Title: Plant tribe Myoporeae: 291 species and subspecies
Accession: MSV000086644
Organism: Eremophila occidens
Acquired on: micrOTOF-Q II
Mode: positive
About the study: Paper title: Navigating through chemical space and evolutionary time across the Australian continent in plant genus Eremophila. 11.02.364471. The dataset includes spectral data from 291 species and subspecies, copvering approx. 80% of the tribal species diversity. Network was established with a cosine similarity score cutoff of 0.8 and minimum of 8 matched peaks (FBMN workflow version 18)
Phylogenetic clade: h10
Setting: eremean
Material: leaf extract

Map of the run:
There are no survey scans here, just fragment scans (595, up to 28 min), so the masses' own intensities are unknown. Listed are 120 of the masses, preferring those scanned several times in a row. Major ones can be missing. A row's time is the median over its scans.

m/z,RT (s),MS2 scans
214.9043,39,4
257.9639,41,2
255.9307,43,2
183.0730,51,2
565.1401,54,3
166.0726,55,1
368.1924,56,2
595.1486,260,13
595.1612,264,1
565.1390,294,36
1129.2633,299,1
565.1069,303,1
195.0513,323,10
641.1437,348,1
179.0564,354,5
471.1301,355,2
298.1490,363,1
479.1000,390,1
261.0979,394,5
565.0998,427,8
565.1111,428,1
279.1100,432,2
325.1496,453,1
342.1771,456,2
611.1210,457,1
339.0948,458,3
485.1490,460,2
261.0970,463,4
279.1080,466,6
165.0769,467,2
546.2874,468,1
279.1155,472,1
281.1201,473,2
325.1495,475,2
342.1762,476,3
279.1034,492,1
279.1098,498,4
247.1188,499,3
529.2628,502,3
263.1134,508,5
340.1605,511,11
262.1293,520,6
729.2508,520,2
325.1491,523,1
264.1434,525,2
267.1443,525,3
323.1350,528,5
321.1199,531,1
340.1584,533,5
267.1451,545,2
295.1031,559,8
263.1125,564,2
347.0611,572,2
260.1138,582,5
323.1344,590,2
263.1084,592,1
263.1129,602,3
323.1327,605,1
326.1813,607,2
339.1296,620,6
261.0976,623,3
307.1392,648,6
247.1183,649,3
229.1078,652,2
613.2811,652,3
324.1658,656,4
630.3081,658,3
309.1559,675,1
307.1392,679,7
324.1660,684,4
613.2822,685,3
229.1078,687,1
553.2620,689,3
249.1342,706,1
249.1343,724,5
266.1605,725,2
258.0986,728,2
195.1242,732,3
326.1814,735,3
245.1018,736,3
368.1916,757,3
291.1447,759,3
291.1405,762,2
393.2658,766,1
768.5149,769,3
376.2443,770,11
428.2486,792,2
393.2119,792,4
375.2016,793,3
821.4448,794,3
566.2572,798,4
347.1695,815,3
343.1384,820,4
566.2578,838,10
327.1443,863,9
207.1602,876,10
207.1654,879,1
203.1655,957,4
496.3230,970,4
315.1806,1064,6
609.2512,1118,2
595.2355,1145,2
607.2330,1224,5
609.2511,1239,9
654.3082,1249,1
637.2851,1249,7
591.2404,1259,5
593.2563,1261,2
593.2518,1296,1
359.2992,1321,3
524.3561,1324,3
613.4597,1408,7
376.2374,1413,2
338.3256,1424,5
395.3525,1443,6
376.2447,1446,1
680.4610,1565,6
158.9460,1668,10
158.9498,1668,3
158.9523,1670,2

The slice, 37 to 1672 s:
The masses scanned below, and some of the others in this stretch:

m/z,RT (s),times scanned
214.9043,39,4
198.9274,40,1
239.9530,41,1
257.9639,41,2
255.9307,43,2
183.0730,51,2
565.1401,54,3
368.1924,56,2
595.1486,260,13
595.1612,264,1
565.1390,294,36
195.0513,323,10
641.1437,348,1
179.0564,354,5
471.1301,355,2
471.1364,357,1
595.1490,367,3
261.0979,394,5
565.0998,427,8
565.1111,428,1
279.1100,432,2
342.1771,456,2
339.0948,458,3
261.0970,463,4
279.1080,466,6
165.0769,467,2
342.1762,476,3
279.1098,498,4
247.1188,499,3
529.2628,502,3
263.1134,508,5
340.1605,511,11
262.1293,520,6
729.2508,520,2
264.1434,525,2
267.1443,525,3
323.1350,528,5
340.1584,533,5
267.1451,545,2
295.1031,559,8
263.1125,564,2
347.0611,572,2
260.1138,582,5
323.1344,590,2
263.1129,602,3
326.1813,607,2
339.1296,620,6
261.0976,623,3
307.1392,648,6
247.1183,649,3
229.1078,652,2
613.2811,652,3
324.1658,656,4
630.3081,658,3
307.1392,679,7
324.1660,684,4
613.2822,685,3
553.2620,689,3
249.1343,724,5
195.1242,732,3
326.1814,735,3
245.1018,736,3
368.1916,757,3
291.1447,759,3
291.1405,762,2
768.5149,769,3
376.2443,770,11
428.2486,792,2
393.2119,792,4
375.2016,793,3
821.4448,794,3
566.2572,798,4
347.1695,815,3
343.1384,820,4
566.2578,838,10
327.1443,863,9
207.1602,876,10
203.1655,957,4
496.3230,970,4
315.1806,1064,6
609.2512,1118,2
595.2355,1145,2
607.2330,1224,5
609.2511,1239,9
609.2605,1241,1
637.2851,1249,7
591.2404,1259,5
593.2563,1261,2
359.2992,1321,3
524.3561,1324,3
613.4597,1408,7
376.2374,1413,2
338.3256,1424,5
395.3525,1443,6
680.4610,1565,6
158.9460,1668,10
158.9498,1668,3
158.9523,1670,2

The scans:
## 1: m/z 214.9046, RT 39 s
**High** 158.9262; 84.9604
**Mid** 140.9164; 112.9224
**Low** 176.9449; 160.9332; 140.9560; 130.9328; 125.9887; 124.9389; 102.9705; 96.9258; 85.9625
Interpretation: Reads as inorganic or metal-containing ion.

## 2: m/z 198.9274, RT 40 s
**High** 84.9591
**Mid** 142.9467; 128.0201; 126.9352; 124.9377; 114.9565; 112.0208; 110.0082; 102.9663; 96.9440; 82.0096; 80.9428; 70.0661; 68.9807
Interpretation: Reads as inorganic or metal-containing ion.

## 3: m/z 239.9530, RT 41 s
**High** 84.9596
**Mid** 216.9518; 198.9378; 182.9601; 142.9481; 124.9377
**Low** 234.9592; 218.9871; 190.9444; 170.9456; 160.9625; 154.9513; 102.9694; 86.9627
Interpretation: Reads as inorganic or metal-containing ion.

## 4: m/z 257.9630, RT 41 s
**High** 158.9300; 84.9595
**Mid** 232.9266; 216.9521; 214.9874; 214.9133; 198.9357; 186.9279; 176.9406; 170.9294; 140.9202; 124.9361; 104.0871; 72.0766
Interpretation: Reads as inorganic or metal-containing ion.

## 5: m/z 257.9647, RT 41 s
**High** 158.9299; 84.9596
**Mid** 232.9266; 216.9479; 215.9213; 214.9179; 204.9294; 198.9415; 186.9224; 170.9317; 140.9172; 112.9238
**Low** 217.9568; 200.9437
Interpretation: Reads as inorganic or metal-containing ion.

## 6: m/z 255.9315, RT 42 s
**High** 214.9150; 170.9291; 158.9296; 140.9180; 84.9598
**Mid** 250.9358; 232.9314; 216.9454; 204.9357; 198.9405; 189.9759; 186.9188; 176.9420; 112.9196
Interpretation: Reads as inorganic or metal-containing ion.

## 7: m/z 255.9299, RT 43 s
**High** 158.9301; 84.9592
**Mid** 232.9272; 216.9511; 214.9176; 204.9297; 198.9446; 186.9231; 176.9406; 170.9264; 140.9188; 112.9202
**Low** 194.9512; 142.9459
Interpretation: Reads as inorganic or metal-containing ion.

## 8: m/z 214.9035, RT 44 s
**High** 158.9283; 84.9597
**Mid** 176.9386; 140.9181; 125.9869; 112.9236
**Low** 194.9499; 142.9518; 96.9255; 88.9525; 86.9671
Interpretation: Reads as inorganic or metal-containing ion.

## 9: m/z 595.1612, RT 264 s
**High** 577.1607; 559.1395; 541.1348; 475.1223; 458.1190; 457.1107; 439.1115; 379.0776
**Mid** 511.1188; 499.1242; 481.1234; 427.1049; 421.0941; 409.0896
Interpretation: Best ion formula, uncertain: C27H31O15+. This scan alone may not settle the call.
Peaks:
  577.1607 C27H29O14+ (H2O lost)
  559.1395 C27H27O13+ (2 H2O lost)
  541.1348 C27H25O12+ (3 H2O lost)
  511.1188 C26H23O11+
  499.1242 C25H23O11+
  481.1234 C18H25O15+
  475.1223 C23H23O11+
  457.1107 C23H21O10+
  439.1115 C16H23O14+
  421.0941 C16H21O13+

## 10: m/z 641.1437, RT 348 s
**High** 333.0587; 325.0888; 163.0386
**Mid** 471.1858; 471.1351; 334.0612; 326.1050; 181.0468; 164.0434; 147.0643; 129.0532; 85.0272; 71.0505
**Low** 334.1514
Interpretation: Best ion formula, uncertain: C31H29O15+.
Peaks:
  333.0587 C16H13O8+
  163.0386 C9H7O3+
  147.0643 C6H11O4+
  129.0532 C6H9O3+
  85.0272 C4H5O2+
  71.0505 C4H7O+

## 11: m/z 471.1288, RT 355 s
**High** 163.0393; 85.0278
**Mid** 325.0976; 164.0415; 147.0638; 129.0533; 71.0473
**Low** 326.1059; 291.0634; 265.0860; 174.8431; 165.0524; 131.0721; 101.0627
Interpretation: Reads as metal adduct ion.

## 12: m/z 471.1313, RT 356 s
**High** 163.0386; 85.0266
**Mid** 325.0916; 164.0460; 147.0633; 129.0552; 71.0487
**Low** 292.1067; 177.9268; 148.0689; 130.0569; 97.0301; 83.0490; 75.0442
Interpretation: Reads as metal adduct ion.

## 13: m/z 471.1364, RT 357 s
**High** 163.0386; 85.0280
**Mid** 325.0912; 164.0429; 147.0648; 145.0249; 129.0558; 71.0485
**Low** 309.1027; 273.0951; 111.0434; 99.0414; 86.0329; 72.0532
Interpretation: Reads as metal adduct ion.

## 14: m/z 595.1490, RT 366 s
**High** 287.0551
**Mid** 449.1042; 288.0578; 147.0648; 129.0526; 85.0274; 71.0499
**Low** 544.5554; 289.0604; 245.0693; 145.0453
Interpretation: Tentatively Tiliroside, O=C(C=Cc1ccc(O)cc1)OCC1OC(Oc2c(-c3ccc(O)cc3)oc3cc(O)cc(O)c3c2=O)C(O)C(O)C1O or a related isomer (C30H26O13, [M+H]+). Class: Flavonoids.
Candidates for C30H26O13 [M+H]+, with the chance of each:
  38% Tiliroside, O=C(C=Cc1ccc(O)cc1)OCC1OC(Oc2c(-c3ccc(O)cc3)oc3cc(O)cc(O)c3c2=O)C(O)C(O)C1O
  62% other
Peaks:
  287.0551 C15H11O6+
  147.0648 C6H11O4+
  129.0526 C6H9O3+
  85.0274 C4H5O2+
  71.0499 C4H7O+

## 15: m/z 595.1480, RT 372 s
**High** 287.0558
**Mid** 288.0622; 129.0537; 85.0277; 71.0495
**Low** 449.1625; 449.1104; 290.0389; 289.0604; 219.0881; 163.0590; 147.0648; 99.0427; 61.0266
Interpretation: Tentatively Tiliroside, O=C(C=Cc1ccc(O)cc1)OCC1OC(Oc2c(-c3ccc(O)cc3)oc3cc(O)cc(O)c3c2=O)C(O)C(O)C1O or a related isomer (C30H26O13, [M+H]+). Class: Flavonoids.
Candidates for C30H26O13 [M+H]+, with the chance of each:
  38% Tiliroside, O=C(C=Cc1ccc(O)cc1)OCC1OC(Oc2c(-c3ccc(O)cc3)oc3cc(O)cc(O)c3c2=O)C(O)C(O)C1O
  62% other
Peaks:
  287.0558 C15H11O6+
  147.0648 C6H11O4+
  129.0537 C6H9O3+
  85.0277 C4H5O2+
  71.0495 C4H7O+

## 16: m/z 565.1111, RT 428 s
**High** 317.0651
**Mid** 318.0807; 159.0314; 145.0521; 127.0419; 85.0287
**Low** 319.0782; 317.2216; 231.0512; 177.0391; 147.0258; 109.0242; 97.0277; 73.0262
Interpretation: Best ion formula, uncertain: C25H25O15+. This scan alone may not settle the call.
Peaks:
  317.0651 C16H13O7+
  231.0512 C9H11O7+
  97.0277 C5H5O2+
  85.0287 C4H5O2+

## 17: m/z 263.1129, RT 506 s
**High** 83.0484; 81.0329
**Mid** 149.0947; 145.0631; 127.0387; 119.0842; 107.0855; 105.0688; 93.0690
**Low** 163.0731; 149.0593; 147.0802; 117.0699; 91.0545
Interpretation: Best ion formula, uncertain: C11H19O7+.
Candidates for C11H18O7 [M+H]+, with the chance of each:
  7% CC=C(C)C(=O)OC1C(O)C(O)C(O)C(O)C1O (in silico)
  4% CC=C(C)C(=O)OCC(O)C(O)C(O)C(O)C=O
  3% CC=C(C)C(=O)OCC1OC(O)C(O)C(O)C1O (in silico)
  86% other
Peaks:
  149.0947 C10H13O+
  145.0631 C10H9O+
  127.0387 C6H7O3+
  119.0842 C9H11+
  117.0699 C9H9+
  107.0855 C8H11+
  105.0688 C8H9+
  93.0690 C7H9+
  83.0484 C5H7O+
  81.0329 C5H5O+

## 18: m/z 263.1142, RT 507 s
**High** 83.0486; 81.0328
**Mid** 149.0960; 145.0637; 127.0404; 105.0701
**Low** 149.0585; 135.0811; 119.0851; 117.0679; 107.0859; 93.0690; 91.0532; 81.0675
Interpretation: Best ion formula, uncertain: C11H19O7+.
Candidates for C11H18O7 [M+H]+, with the chance of each:
  7% CC=C(C)C(=O)OC1C(O)C(O)C(O)C(O)C1O (in silico)
  4% CC=C(C)C(=O)OCC(O)C(O)C(O)C(O)C=O
  3% CC=C(C)C(=O)OCC1OC(O)C(O)C(O)C1O (in silico)
  86% other
Peaks:
  149.0960 C10H13O+
  145.0637 C10H9O+
  127.0404 C6H7O3+
  117.0679 C9H9+
  105.0701 C8H9+
  93.0690 C7H9+
  83.0486 C5H7O+
  81.0328 C5H5O+

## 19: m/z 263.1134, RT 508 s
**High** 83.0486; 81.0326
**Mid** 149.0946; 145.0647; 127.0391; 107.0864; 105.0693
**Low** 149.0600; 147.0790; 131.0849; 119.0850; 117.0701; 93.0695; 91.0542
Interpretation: Best ion formula, uncertain: C11H19O7+.
Candidates for C11H18O7 [M+H]+, with the chance of each:
  7% CC=C(C)C(=O)OC1C(O)C(O)C(O)C(O)C1O (in silico)
  4% CC=C(C)C(=O)OCC(O)C(O)C(O)C(O)C=O
  3% CC=C(C)C(=O)OCC1OC(O)C(O)C(O)C1O (in silico)
  86% other
Peaks:
  149.0946 C10H13O+
  147.0790 C10H11O+
  145.0647 C10H9O+
  127.0391 C6H7O3+
  119.0850 C9H11+
  107.0864 C8H11+
  105.0693 C8H9+
  93.0695 C7H9+
  83.0486 C5H7O+
  81.0326 C5H5O+

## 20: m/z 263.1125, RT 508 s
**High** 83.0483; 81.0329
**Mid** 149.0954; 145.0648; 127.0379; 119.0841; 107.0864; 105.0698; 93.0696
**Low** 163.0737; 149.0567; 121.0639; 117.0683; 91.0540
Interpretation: Best ion formula, uncertain: C11H19O7+.
Candidates for C11H18O7 [M+H]+, with the chance of each:
  7% CC=C(C)C(=O)OC1C(O)C(O)C(O)C(O)C1O (in silico)
  4% CC=C(C)C(=O)OCC(O)C(O)C(O)C(O)C=O
  3% CC=C(C)C(=O)OCC1OC(O)C(O)C(O)C1O (in silico)
  86% other
Peaks:
  163.0737 C10H11O2+
  149.0954 C10H13O+
  145.0648 C10H9O+
  127.0379 C6H7O3+
  119.0841 C9H11+
  117.0683 C9H9+
  107.0864 C8H11+
  105.0698 C8H9+
  93.0696 C7H9+
  91.0540 C7H7+
  83.0483 C5H7O+
  81.0329 C5H5O+

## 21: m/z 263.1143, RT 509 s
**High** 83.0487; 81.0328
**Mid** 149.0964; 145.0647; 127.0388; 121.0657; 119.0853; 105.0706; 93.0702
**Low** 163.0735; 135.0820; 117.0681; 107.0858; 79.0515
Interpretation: Best ion formula, uncertain: C11H19O7+.
Candidates for C11H18O7 [M+H]+, with the chance of each:
  7% CC=C(C)C(=O)OC1C(O)C(O)C(O)C(O)C1O (in silico)
  4% CC=C(C)C(=O)OCC(O)C(O)C(O)C(O)C=O
  3% CC=C(C)C(=O)OCC1OC(O)C(O)C(O)C1O (in silico)
  86% other
Peaks:
  163.0735 C10H11O2+
  149.0964 C10H13O+
  145.0647 C10H9O+
  135.0820 C9H11O+
  127.0388 C6H7O3+
  121.0657 C8H9O+
  119.0853 C9H11+
  117.0681 C9H9+
  105.0706 C8H9+
  93.0702 C7H9+
  83.0487 C5H7O+
  81.0328 C5H5O+

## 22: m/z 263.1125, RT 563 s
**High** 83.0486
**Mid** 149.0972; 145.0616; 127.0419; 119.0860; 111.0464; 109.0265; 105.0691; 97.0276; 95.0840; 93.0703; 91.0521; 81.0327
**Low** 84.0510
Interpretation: Best ion formula, uncertain: C11H19O7+.
Candidates for C11H18O7 [M+H]+, with the chance of each:
  7% CC=C(C)C(=O)OC1C(O)C(O)C(O)C(O)C1O (in silico)
  4% CC=C(C)C(=O)OCC(O)C(O)C(O)C(O)C=O
  3% CC=C(C)C(=O)OCC1OC(O)C(O)C(O)C1O (in silico)
  86% other
Peaks:
  149.0972 C10H13O+
  119.0860 C9H11+
  109.0265 C6H5O2+
  105.0691 C8H9+
  97.0276 C5H5O2+
  95.0840 C7H11+
  93.0703 C7H9+
  83.0486 C5H7O+
  81.0327 C5H5O+

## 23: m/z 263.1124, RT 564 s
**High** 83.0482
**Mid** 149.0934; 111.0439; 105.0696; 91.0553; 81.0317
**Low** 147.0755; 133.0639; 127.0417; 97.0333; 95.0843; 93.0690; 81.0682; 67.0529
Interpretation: Best ion formula, uncertain: C11H19O7+.
Candidates for C11H18O7 [M+H]+, with the chance of each:
  7% CC=C(C)C(=O)OC1C(O)C(O)C(O)C(O)C1O (in silico)
  4% CC=C(C)C(=O)OCC(O)C(O)C(O)C(O)C=O
  3% CC=C(C)C(=O)OCC1OC(O)C(O)C(O)C1O (in silico)
  86% other
Peaks:
  133.0639 C9H9O+
  111.0439 C6H7O2+
  105.0696 C8H9+
  95.0843 C7H11+
  91.0553 C7H7+
  83.0482 C5H7O+
  81.0317 C5H5O+

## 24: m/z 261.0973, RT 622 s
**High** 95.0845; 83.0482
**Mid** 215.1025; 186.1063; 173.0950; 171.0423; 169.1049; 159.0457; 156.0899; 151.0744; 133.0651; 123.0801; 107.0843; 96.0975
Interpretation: Best ion formula, uncertain: C11H17O7+.
Peaks:
  171.0423 C11H7O2+
  159.0457 C10H7O2+
  151.0744 C9H11O2+
  133.0651 C9H9O+
  123.0801 C8H11O+
  107.0843 C8H11+
  95.0845 C7H11+
  83.0482 C5H7O+

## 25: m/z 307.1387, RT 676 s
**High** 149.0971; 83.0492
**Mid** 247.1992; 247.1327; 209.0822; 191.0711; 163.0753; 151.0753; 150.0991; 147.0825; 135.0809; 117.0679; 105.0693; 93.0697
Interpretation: Best ion formula, uncertain: C13H23O8+. This spectrum alone may not be enough to confirm it.
Peaks:
  209.0822 C11H13O4+
  191.0711 C11H11O3+
  163.0753 C10H11O2+
  151.0753 C9H11O2+
  149.0971 C10H13O+
  135.0809 C9H11O+
  117.0679 C9H9+
  105.0693 C8H9+
  93.0697 C7H9+
  83.0492 C5H7O+

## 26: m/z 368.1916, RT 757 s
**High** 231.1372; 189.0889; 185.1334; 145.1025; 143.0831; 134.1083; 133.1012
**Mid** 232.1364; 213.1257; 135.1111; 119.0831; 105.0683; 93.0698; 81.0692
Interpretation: Best ion formula, uncertain: C16H26N5O5+. This spectrum alone may not be enough to confirm it.
Candidates for C16H25N5O5 [M+H]+, with the chance of each:
  11% CC(NC(=O)C1CCCN1C=O)C(=O)NCC(=O)N1CCCC1C(N)=O (in silico)
  89% other
Peaks:
  145.1025 C11H13+
  143.0831 C6H11N2O2+
  133.1012 C10H13+
  119.0831 C4H11N2O2+
  105.0683 C8H9+
  93.0698 C7H9+
  81.0692 C6H9+

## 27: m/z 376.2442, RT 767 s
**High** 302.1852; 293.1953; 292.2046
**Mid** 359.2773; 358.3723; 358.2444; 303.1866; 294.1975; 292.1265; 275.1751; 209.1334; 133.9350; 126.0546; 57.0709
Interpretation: Best ion formula, uncertain: C22H34NO4+. This scan alone may not settle the call.
Peaks:
  292.2046 C21H26N+
  126.0546 C6H8NO2+
  57.0709 C4H9+

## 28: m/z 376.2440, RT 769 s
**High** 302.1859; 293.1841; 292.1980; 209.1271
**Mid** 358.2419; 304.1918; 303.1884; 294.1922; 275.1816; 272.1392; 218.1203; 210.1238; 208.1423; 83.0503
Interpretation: Best ion formula, uncertain: C22H34NO4+. This scan alone may not settle the call.

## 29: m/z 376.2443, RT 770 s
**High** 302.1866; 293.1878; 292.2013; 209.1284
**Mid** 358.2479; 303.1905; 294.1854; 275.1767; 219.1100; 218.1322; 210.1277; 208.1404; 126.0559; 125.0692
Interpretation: Best ion formula, uncertain: C22H34NO4+. This scan alone may not settle the call.
Peaks:
  294.1854 C20H24NO+
  293.1878 C21H25O+
  275.1767 C21H23+
  126.0559 C6H8NO2+

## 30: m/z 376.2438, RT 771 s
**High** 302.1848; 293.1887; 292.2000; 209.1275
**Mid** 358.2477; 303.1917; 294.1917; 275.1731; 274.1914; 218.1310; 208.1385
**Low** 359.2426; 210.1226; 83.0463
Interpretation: Best ion formula, uncertain: C22H34NO4+. This scan alone may not settle the call.
Peaks:
  303.1917 C19H27O3+ (C3H7NO lost)
  293.1887 C21H25O+

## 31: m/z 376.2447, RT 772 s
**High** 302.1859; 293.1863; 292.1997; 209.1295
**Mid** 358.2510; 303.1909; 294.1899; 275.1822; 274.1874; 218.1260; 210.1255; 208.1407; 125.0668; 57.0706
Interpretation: Best ion formula, uncertain: C22H34NO4+. This scan alone may not settle the call.
Peaks:
  293.1863 C21H25O+
  275.1822 C21H23+
  57.0706 C4H9+

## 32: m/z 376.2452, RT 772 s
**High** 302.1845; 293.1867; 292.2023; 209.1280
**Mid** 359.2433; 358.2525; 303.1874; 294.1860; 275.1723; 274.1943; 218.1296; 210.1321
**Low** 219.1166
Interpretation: Best ion formula, uncertain: C22H34NO4+. This scan alone may not settle the call.
Peaks:
  294.1860 C20H24NO+
  293.1867 C21H25O+

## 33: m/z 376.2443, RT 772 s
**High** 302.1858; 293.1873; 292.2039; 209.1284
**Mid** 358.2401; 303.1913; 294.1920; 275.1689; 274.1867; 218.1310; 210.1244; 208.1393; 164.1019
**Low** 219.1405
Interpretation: Best ion formula, uncertain: C22H34NO4+. This scan alone may not settle the call.
Peaks:
  358.2401 C22H32NO3+ (H2O lost)
  293.1873 C21H25O+
  292.2039 C21H26N+

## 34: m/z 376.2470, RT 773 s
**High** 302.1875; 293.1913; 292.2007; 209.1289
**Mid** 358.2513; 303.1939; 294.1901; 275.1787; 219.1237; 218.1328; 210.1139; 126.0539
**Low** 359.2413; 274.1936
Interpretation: Best ion formula, uncertain: C22H34NO4+. This scan alone may not settle the call.
Peaks:
  303.1939 C19H27O3+ (C3H7NO lost)
  293.1913 C21H25O+
  275.1787 C21H23+
  210.1139 C11H16NO3+
  126.0539 C6H8NO2+

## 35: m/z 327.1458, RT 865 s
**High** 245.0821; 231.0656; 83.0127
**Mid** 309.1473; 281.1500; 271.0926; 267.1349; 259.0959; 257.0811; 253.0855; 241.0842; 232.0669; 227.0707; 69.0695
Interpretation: Reads as metal adduct ion.

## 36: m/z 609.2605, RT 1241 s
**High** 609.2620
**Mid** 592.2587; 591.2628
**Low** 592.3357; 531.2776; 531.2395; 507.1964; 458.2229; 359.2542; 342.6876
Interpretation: Best ion formula, uncertain: C32H42NaO10+. This scan alone may not settle the call.
Peaks:
  609.2620 C32H42NaO10+ (precursor)
  591.2628 C32H40NaO9+ (H2O lost)

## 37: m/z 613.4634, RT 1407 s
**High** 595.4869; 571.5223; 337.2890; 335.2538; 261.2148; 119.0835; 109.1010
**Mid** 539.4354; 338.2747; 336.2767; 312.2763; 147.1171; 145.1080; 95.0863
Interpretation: Best ion formula, uncertain: C35H65O8+. This scan alone may not settle the call.

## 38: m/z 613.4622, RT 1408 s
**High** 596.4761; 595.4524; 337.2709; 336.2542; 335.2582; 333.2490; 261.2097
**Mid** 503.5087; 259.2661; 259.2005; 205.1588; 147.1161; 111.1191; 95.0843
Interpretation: Ion C35H65O8+, likely [M+H]+ of C35H64O8; structure open. This scan alone may not settle the call.
Candidates for C35H64O8 [M+H]+, with the chance of each:
  28% Annomuricin B, CCCCCCCCCCCCC(O)C1CCC(C(O)CCCC(O)C(O)CCCCCC(O)CC2=CC(C)OC2=O)O1
  72% other
Peaks:
  595.4524 C35H63O7+ (H2O lost)
  337.2709 C21H37O3+
  335.2582 C21H35O3+
  205.1588 C14H21O+
  147.1161 C11H15+
  95.0843 C7H11+

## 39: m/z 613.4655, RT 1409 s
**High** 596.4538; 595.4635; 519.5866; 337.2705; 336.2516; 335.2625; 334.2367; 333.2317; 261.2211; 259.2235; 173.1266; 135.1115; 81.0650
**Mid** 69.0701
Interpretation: Best ion formula, uncertain: C35H65O8+. This scan alone may not settle the call.

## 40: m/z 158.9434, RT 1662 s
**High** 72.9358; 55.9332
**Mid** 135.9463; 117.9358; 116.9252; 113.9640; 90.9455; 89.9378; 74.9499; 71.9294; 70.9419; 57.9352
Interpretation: Reads as inorganic or metal-containing ion.

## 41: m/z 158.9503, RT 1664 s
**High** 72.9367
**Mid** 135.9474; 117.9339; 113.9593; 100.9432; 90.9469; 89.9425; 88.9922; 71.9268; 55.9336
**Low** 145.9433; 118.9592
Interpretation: Reads as inorganic or metal-containing ion.

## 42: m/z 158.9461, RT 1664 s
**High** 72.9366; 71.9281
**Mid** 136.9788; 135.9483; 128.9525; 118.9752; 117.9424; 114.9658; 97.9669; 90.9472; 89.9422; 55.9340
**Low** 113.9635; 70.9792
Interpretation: Reads as inorganic or metal-containing ion.

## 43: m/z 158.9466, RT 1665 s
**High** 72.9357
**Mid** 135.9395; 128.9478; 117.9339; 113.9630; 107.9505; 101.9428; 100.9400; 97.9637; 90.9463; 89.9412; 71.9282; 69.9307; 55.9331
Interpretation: Reads as inorganic or metal-containing ion.

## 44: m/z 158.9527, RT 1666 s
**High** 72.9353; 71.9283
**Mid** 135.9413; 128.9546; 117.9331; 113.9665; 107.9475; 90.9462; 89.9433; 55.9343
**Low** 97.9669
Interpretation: Reads as inorganic or metal-containing ion.

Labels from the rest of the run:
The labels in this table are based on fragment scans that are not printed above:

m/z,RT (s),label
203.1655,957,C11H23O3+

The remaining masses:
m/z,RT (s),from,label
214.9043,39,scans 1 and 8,probably an inorganic or metal-containing ion
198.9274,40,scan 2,probably an inorganic or metal-containing ion
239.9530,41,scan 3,probably an inorganic or metal-containing ion
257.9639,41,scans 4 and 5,probably an inorganic or metal-containing ion
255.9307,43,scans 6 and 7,probably an inorganic or metal-containing ion
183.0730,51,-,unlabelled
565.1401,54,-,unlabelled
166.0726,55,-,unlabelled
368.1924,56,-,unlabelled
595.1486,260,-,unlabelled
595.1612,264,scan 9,tentatively C27H31O15+
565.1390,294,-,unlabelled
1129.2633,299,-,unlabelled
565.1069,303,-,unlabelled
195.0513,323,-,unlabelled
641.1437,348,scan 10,tentatively C31H29O15+
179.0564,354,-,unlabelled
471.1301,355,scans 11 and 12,probably a metal adduct ion
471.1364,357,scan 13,probably a metal adduct ion
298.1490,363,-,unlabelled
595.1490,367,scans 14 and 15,"tentatively Tiliroside or an isomer, C30H26O13 [M+H]+"
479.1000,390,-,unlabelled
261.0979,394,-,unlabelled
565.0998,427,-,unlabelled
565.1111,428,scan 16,tentatively C25H25O15+
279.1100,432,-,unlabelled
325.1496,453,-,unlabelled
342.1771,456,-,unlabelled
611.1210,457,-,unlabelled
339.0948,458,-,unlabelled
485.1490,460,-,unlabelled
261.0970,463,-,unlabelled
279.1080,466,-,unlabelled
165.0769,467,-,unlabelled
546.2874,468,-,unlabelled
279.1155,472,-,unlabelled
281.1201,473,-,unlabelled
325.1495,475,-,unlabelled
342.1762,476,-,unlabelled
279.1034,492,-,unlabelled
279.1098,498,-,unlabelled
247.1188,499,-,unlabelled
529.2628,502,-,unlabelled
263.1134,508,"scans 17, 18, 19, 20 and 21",tentatively C11H19O7+
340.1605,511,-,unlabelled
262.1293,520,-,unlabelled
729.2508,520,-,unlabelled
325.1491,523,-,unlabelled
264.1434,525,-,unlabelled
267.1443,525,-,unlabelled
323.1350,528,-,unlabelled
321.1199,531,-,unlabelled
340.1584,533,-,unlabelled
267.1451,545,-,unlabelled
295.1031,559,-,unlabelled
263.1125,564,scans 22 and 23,tentatively C11H19O7+
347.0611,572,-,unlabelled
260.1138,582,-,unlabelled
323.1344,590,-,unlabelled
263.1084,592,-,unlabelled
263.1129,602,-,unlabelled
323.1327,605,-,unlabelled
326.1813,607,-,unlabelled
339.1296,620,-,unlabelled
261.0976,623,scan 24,tentatively C11H17O7+
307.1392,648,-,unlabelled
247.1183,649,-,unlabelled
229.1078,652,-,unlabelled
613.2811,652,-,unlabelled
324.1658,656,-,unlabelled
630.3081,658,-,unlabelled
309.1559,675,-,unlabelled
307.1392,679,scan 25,tentatively C13H23O8+
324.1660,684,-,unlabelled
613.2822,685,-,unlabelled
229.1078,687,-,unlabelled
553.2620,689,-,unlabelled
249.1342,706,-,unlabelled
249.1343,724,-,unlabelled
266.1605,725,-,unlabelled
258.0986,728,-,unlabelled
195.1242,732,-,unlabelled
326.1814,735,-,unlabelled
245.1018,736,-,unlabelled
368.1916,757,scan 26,tentatively C16H26N5O5+
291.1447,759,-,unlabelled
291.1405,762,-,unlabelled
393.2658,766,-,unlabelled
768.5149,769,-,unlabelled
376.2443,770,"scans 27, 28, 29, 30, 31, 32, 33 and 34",tentatively C22H34NO4+
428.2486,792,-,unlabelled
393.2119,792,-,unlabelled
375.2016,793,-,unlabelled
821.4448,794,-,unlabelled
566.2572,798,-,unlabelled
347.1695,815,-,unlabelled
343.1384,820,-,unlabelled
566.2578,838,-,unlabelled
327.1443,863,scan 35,probably a metal adduct ion
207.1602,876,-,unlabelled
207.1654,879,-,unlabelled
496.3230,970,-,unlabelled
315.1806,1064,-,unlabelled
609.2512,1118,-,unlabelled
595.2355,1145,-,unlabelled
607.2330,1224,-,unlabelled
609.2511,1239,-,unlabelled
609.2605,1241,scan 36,tentatively C32H42NaO10+
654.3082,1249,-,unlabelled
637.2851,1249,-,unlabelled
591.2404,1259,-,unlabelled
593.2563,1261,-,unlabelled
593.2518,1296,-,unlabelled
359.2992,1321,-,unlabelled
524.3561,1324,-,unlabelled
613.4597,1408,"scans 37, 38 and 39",probably C35H64O8 [M+H]+
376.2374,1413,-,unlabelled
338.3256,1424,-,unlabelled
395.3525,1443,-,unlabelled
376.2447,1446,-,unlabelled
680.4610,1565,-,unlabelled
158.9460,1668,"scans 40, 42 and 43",probably an inorganic or metal-containing ion
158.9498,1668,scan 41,probably an inorganic or metal-containing ion
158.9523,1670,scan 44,probably an inorganic or metal-containing ion